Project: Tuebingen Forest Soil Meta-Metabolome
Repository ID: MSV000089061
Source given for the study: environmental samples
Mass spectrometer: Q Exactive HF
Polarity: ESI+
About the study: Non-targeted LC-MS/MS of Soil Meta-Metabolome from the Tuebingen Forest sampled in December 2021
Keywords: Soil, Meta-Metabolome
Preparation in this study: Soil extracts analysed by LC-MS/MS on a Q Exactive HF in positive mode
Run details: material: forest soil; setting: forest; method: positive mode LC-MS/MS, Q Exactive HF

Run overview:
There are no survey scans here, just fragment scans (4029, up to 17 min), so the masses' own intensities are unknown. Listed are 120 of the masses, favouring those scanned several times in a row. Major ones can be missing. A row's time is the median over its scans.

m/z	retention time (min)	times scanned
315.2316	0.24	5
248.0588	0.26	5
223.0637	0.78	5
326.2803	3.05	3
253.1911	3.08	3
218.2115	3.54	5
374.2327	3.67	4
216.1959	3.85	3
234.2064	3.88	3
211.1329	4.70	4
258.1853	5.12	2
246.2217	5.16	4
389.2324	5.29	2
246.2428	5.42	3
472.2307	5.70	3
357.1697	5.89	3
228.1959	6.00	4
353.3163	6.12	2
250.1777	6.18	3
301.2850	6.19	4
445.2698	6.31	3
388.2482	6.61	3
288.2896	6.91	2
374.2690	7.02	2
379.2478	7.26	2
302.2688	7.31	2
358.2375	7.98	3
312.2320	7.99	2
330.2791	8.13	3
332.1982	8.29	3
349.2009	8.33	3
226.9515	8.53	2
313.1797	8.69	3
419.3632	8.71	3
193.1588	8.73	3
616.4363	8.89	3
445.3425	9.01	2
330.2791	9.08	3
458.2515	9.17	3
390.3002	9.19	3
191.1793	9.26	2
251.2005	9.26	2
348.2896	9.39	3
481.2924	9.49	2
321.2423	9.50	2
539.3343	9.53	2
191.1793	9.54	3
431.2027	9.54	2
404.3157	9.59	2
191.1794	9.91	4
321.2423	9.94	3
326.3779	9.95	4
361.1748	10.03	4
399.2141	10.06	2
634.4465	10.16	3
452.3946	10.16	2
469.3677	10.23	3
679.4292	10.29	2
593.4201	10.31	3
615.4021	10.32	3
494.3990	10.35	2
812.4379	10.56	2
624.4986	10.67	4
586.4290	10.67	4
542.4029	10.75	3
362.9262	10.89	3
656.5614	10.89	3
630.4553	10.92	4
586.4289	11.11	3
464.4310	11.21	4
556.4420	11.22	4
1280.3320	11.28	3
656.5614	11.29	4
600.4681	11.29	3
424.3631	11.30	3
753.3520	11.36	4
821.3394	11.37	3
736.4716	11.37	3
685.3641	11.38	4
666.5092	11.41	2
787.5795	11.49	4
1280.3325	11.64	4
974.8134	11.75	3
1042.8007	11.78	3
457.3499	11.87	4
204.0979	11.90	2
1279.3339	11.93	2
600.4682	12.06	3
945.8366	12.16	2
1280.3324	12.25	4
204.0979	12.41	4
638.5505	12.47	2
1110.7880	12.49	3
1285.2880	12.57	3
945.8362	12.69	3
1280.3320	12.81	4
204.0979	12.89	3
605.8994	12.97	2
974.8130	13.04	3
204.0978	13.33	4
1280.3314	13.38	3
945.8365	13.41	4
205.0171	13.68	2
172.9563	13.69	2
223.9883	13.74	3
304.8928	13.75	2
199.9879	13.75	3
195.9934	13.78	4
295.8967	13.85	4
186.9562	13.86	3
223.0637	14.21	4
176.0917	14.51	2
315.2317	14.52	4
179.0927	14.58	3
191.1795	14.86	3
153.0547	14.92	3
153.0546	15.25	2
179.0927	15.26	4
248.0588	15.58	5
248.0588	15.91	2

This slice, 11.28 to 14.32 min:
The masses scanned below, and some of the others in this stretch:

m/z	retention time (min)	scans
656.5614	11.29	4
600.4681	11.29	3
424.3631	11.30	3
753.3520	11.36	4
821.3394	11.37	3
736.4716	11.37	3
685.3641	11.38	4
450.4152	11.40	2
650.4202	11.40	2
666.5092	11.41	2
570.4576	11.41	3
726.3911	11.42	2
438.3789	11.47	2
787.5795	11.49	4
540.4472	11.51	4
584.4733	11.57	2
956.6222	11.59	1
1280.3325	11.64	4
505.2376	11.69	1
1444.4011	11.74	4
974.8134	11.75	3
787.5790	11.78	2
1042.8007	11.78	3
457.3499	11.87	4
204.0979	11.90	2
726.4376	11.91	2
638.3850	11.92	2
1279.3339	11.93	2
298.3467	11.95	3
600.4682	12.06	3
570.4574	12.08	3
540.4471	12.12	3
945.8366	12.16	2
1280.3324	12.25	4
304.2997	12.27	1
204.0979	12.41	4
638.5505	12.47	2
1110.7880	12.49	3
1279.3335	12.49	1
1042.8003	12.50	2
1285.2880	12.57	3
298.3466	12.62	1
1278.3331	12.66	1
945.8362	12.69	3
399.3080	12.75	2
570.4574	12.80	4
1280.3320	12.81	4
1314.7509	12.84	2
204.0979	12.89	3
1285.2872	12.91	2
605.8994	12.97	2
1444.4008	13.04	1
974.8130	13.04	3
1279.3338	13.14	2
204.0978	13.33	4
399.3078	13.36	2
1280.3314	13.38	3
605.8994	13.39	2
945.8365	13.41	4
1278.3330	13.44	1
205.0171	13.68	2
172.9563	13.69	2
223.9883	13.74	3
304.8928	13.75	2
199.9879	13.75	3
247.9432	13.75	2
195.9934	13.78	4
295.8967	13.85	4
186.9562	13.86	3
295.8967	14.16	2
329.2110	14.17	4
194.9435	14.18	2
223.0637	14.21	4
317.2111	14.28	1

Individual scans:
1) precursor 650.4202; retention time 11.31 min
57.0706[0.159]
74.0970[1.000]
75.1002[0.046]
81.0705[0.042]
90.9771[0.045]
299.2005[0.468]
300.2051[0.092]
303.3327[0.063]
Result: Low-mass fragments fit 74.0970 C4H12N+. Tentative formulas, best first: C43H56NO4+, score 0.46.

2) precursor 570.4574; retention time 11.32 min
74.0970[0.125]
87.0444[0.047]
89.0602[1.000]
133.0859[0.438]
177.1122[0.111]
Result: C29H64NO9+; most likely C29H60O9 as [M+NH4]+. No structure assigned. Likely class: Organooxygen compounds.
Ranked candidates for C29H60O9 [M+NH4]+: CCCCCCCCCCCC(C)OCCOCCOCCOCCOCCOCCOCCOCCO, p=0.26; CCCCCCCCCCCCCOCCOCCOCCOCCOCCOCCOCCOCCO, p=0.14; CCCCCCCCCCC(CC)OCCOCCOCCOCCOCCOCCOCCOCCO (in silico), p=0.04; CCCCCCC(CCCCCC)OCCOCCOCCOCCOCCOCCOCCOCCO (in silico), p=0.03; not listed, p=0.53
Assigned peaks: 87.0444: C4H7O2+; 89.0602: C4H9O2+; 177.1122: C8H17O4+

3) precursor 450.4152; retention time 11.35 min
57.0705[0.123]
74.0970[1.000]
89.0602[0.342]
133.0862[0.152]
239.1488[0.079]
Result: Tentative composition C25H56NO5+.
Assigned peaks: 57.0705: C4H9+

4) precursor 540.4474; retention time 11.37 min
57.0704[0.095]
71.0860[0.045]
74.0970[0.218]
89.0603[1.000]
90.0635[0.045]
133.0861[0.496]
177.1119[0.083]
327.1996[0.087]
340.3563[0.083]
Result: Composition C28H62NO8+; not identified further. Likely class: Organooxygen compounds.
Assigned peaks: 57.0704: C4H9+; 71.0860: C5H11+

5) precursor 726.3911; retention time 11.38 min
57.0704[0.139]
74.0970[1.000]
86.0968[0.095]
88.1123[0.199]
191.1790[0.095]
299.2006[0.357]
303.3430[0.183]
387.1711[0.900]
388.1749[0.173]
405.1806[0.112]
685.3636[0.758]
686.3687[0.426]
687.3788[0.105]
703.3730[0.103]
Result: Low-mass fragments fit 88.1123 C5H14N+, 86.0968 C5H12N+, 74.0970 C4H12N+, 57.0704 C4H9+.

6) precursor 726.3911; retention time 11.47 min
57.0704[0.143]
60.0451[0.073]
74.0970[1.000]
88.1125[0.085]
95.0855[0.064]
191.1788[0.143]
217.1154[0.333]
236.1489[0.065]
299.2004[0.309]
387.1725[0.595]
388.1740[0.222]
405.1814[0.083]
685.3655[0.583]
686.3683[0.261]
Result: Low-mass fragments fit 95.0855 C7H11+, 88.1125 C5H14N+, 74.0970 C4H12N+, 57.0704 C4H9+.

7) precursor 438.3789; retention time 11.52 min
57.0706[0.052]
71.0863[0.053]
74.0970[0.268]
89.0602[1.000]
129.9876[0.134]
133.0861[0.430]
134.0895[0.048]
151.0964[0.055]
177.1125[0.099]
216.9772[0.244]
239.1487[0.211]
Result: Composition C23H52NO6+; not identified further. Likely class: Organooxygen compounds.
Assigned peaks: 57.0706: C4H9+; 71.0863: C5H11+; 151.0964: C6H15O4+; 239.1487: C10H23O6+

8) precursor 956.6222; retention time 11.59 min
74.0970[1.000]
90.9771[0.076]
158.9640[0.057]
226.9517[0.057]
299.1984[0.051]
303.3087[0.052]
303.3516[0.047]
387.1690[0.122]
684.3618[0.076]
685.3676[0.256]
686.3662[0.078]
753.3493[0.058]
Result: Tentative composition C51H91NO13P+.
Assigned peaks: 299.1984: C13H32O5P+; 387.1690: C21H25NO6+•; 686.3662: C34H57NO11P+

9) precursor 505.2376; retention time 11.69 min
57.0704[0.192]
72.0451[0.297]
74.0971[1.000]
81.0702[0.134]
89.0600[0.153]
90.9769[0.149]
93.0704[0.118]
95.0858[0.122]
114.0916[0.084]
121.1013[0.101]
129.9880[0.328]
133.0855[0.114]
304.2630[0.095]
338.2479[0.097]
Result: Low-mass fragments fit 114.0916 C6H12NO+, 95.0858 C7H11+, 93.0704 C7H9+, 89.0600 C4H9O2+, 81.0702 C6H9+, 74.0971 C4H12N+, 57.0704 C4H9+.

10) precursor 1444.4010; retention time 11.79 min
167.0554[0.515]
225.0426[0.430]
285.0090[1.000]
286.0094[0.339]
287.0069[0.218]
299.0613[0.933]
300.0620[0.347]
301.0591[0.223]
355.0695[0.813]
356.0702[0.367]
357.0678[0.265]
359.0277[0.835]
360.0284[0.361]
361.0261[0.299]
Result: Reads as siloxane background ion.

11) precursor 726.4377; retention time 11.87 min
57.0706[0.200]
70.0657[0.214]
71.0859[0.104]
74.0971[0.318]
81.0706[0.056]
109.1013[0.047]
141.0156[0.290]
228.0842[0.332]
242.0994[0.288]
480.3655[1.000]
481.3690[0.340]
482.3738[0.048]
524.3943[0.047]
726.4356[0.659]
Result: Low-mass fragments fit 74.0971 C4H12N+, 71.0859 C5H11+, 70.0657 C4H8N+.

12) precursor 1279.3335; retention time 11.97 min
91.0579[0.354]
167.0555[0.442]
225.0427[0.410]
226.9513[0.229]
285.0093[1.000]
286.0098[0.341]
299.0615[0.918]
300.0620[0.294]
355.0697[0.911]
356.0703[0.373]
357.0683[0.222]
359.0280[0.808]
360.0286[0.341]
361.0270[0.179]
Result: Reads as siloxane background ion.

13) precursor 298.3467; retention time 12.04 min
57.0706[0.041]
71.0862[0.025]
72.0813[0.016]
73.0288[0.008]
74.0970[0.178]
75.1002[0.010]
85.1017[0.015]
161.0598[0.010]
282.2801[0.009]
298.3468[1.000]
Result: Composition C20H44N+; not identified further. Likely class: Organonitrogen compounds.
Assigned peaks: 57.0706: C4H9+; 71.0862: C5H11+; 72.0813: C4H10N+; 74.0970: C4H12N+; 85.1017: C6H13+; 298.3468: C20H44N+ (precursor)

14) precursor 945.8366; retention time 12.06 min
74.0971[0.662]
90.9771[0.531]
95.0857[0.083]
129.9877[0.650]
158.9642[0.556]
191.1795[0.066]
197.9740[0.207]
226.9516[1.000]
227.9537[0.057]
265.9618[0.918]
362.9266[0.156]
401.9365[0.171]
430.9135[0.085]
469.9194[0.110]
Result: Low-mass fragments fit 95.0857 C7H11+.

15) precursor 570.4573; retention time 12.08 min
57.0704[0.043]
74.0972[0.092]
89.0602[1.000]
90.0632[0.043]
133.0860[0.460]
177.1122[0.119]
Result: C29H64NO9+; most likely C29H60O9 as [M+NH4]+. No structure assigned. Likely class: Organooxygen compounds.
Ranked candidates for C29H60O9 [M+NH4]+: CCCCCCCCCCCC(C)OCCOCCOCCOCCOCCOCCOCCOCCO, p=0.26; CCCCCCCCCCCCCOCCOCCOCCOCCOCCOCCOCCOCCO, p=0.14; CCCCCCCCCCC(CC)OCCOCCOCCOCCOCCOCCOCCOCCO (in silico), p=0.04; CCCCCCC(CCCCCC)OCCOCCOCCOCCOCCOCCOCCOCCO (in silico), p=0.03; not listed, p=0.53
Assigned peaks: 57.0704: C4H9+; 89.0602: C4H9O2+; 177.1122: C8H17O4+

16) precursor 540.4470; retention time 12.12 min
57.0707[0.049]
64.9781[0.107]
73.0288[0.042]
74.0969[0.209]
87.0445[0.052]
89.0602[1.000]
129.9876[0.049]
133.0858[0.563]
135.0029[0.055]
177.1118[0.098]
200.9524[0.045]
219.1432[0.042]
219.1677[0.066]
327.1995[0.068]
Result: Composition C28H62NO8+; not identified further. Likely class: Organooxygen compounds.
Assigned peaks: 57.0707: C4H9+; 73.0288: C3H5O2+; 87.0445: C4H7O2+

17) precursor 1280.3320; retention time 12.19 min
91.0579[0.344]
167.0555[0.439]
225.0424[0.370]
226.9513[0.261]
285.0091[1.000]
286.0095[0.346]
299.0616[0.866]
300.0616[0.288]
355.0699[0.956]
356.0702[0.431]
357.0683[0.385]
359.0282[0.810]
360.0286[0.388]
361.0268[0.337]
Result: Reads as siloxane background ion.

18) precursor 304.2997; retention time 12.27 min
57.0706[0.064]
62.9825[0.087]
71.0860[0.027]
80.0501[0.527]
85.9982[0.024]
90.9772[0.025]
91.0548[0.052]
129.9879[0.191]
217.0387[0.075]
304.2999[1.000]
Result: Cetylpyridinium, CCCCCCCCCCCCCCCC[n+]1ccccc1 or a close isomer (C21H38N, [M]+). Likely class: Pyridines and derivatives.
Assigned peaks: 57.0706: C4H9+; 71.0860: C5H11+; 80.0501: C5H6N+; 91.0548: C7H7+; 304.2999: C21H38N+ (precursor)

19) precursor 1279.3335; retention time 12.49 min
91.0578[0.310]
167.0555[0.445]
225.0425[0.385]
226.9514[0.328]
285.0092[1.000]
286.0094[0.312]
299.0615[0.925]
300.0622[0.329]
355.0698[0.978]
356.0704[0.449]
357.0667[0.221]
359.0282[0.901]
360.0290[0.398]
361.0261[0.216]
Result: Reads as siloxane background ion.

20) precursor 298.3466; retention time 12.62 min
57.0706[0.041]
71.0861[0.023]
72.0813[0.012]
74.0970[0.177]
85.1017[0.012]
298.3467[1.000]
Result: Composition C20H44N+; not identified further. Likely class: Organonitrogen compounds.
Assigned peaks: 57.0706: C4H9+; 71.0861: C5H11+; 72.0813: C4H10N+; 74.0970: C4H12N+; 85.1017: C6H13+; 298.3467: C20H44N+ (precursor)

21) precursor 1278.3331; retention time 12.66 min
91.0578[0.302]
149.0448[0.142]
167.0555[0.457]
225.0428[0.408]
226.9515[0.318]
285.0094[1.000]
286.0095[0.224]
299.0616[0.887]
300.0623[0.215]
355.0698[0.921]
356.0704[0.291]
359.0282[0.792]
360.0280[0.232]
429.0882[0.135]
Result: Reads as siloxane background ion.

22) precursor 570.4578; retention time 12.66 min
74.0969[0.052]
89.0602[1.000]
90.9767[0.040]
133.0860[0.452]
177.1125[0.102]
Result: C29H64NO9+; most likely C29H60O9 as [M+NH4]+. No structure assigned. Likely class: Organooxygen compounds.
Ranked candidates for C29H60O9 [M+NH4]+: CCCCCCCCCCCC(C)OCCOCCOCCOCCOCCOCCOCCOCCO, p=0.26; CCCCCCCCCCCCCOCCOCCOCCOCCOCCOCCOCCOCCO, p=0.14; CCCCCCCCCCC(CC)OCCOCCOCCOCCOCCOCCOCCOCCO (in silico), p=0.04; CCCCCCC(CCCCCC)OCCOCCOCCOCCOCCOCCOCCOCCO (in silico), p=0.03; not listed, p=0.53
Assigned peaks: 89.0602: C4H9O2+; 177.1125: C8H17O4+

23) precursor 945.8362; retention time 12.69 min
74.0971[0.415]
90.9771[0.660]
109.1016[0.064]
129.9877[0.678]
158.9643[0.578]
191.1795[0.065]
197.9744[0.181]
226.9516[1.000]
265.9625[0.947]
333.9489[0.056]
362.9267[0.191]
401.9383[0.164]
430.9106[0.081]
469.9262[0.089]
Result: Low-mass fragments fit 109.1016 C8H13+, 74.0971 C4H12N+.

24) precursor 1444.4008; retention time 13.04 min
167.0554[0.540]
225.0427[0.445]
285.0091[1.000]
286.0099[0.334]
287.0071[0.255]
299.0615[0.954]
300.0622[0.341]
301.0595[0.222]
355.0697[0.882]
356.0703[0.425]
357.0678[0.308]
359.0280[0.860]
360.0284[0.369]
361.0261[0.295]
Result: Reads as siloxane background ion.

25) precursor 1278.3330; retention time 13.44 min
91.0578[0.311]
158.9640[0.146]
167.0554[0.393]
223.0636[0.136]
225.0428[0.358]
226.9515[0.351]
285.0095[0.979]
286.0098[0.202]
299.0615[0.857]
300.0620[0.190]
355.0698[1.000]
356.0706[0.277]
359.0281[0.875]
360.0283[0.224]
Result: Reads as siloxane background ion.

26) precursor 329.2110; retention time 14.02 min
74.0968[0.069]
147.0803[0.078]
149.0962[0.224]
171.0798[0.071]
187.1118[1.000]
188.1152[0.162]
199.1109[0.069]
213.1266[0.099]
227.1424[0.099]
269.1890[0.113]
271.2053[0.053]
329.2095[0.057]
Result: Low-mass fragments fit 149.0962 C10H13O+, 74.0968 C4H12N+. Tentative formulas, best first: C21H29O3+, score 0.35.

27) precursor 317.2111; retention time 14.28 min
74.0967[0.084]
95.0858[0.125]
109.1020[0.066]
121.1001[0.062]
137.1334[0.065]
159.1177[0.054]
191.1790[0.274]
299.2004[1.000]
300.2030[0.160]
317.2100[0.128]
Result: C20H29O3+; most likely C20H28O3 as [M+H]+. No structure assigned.
Ranked candidates for C20H28O3 [M+H]+: C=C1CCC2C(C)(C)CCCC2(C)C1CC=C1CC(=O)OC1=O, p=0.26; CC1(C)CCCC2(C)C1CCC1(C)OC3=CC(=O)C(O)C3=CC12, p=0.04; not listed, p=0.70
Assigned peaks: 95.0858: C7H11+; 109.1020: C8H13+; 137.1334: C10H17+; 159.1177: C12H15+; 191.1790: C14H23+; 299.2004: C20H27O2+ loss of H2O; 317.2100: C20H29O3+ (precursor)

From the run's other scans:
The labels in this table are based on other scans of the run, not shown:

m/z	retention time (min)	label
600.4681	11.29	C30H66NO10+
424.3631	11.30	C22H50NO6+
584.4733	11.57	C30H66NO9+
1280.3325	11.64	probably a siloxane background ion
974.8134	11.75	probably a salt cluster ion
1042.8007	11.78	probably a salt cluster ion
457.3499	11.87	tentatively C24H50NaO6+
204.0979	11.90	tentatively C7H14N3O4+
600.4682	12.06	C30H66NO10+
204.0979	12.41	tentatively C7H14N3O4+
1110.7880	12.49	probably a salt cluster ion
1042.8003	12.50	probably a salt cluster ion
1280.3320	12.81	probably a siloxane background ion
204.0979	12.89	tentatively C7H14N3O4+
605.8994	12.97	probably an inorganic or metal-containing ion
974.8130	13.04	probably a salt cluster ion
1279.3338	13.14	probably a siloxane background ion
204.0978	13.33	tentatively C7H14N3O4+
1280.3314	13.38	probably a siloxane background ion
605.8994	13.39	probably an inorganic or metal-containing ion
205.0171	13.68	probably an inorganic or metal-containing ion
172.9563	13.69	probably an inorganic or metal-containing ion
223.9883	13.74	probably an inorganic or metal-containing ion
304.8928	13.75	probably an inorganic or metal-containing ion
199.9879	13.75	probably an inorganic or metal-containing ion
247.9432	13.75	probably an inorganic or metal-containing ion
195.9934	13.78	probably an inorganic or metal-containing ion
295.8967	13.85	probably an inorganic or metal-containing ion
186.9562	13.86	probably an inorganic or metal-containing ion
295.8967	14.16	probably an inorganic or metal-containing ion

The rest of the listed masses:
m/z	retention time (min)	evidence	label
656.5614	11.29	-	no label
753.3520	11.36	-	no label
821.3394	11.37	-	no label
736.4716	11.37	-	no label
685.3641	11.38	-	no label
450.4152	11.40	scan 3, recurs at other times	tentatively C25H56NO5+ (perhaps background, or a peak's tail)
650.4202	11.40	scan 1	no label
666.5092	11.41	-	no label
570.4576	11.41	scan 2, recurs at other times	probably C29H60O9 [M+NH4]+ (perhaps background, or a peak's tail)
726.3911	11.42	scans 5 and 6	no label
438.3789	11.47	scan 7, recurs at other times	C23H52NO6+ (perhaps background, or a peak's tail)
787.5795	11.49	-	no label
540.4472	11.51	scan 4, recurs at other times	C28H62NO8+ (perhaps background, or a peak's tail)
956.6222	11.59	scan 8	tentatively C51H91NO13P+
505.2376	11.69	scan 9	no label
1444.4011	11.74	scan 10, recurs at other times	probably a siloxane background ion (perhaps background, or a peak's tail)
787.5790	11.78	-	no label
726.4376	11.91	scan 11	no label
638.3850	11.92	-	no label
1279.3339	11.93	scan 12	probably a siloxane background ion
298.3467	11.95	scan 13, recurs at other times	C20H44N+ (perhaps background, or a peak's tail)
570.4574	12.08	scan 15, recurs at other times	probably C29H60O9 [M+NH4]+ (perhaps background, or a peak's tail)
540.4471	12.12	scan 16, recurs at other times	C28H62NO8+ (perhaps background, or a peak's tail)
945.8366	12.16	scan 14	no label
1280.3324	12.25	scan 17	probably a siloxane background ion
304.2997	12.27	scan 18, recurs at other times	Cetylpyridinium or an isomer, C21H38N [M]+, usually a lab contaminant (perhaps background, or a peak's tail)
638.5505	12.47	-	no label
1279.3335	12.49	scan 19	probably a siloxane background ion
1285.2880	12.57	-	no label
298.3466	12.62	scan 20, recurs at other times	C20H44N+ (perhaps background, or a peak's tail)
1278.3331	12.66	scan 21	probably a siloxane background ion
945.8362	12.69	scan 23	no label
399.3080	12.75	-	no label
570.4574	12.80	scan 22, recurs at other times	probably C29H60O9 [M+NH4]+ (perhaps background, or a peak's tail)
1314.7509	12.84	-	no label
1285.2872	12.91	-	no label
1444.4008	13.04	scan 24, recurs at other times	probably a siloxane background ion (perhaps background, or a peak's tail)
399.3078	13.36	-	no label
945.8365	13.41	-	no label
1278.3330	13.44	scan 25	probably a siloxane background ion
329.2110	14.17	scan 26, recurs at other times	no label (perhaps background, or a peak's tail)
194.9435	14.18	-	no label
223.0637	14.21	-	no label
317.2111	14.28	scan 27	probably C20H28O3 [M+H]+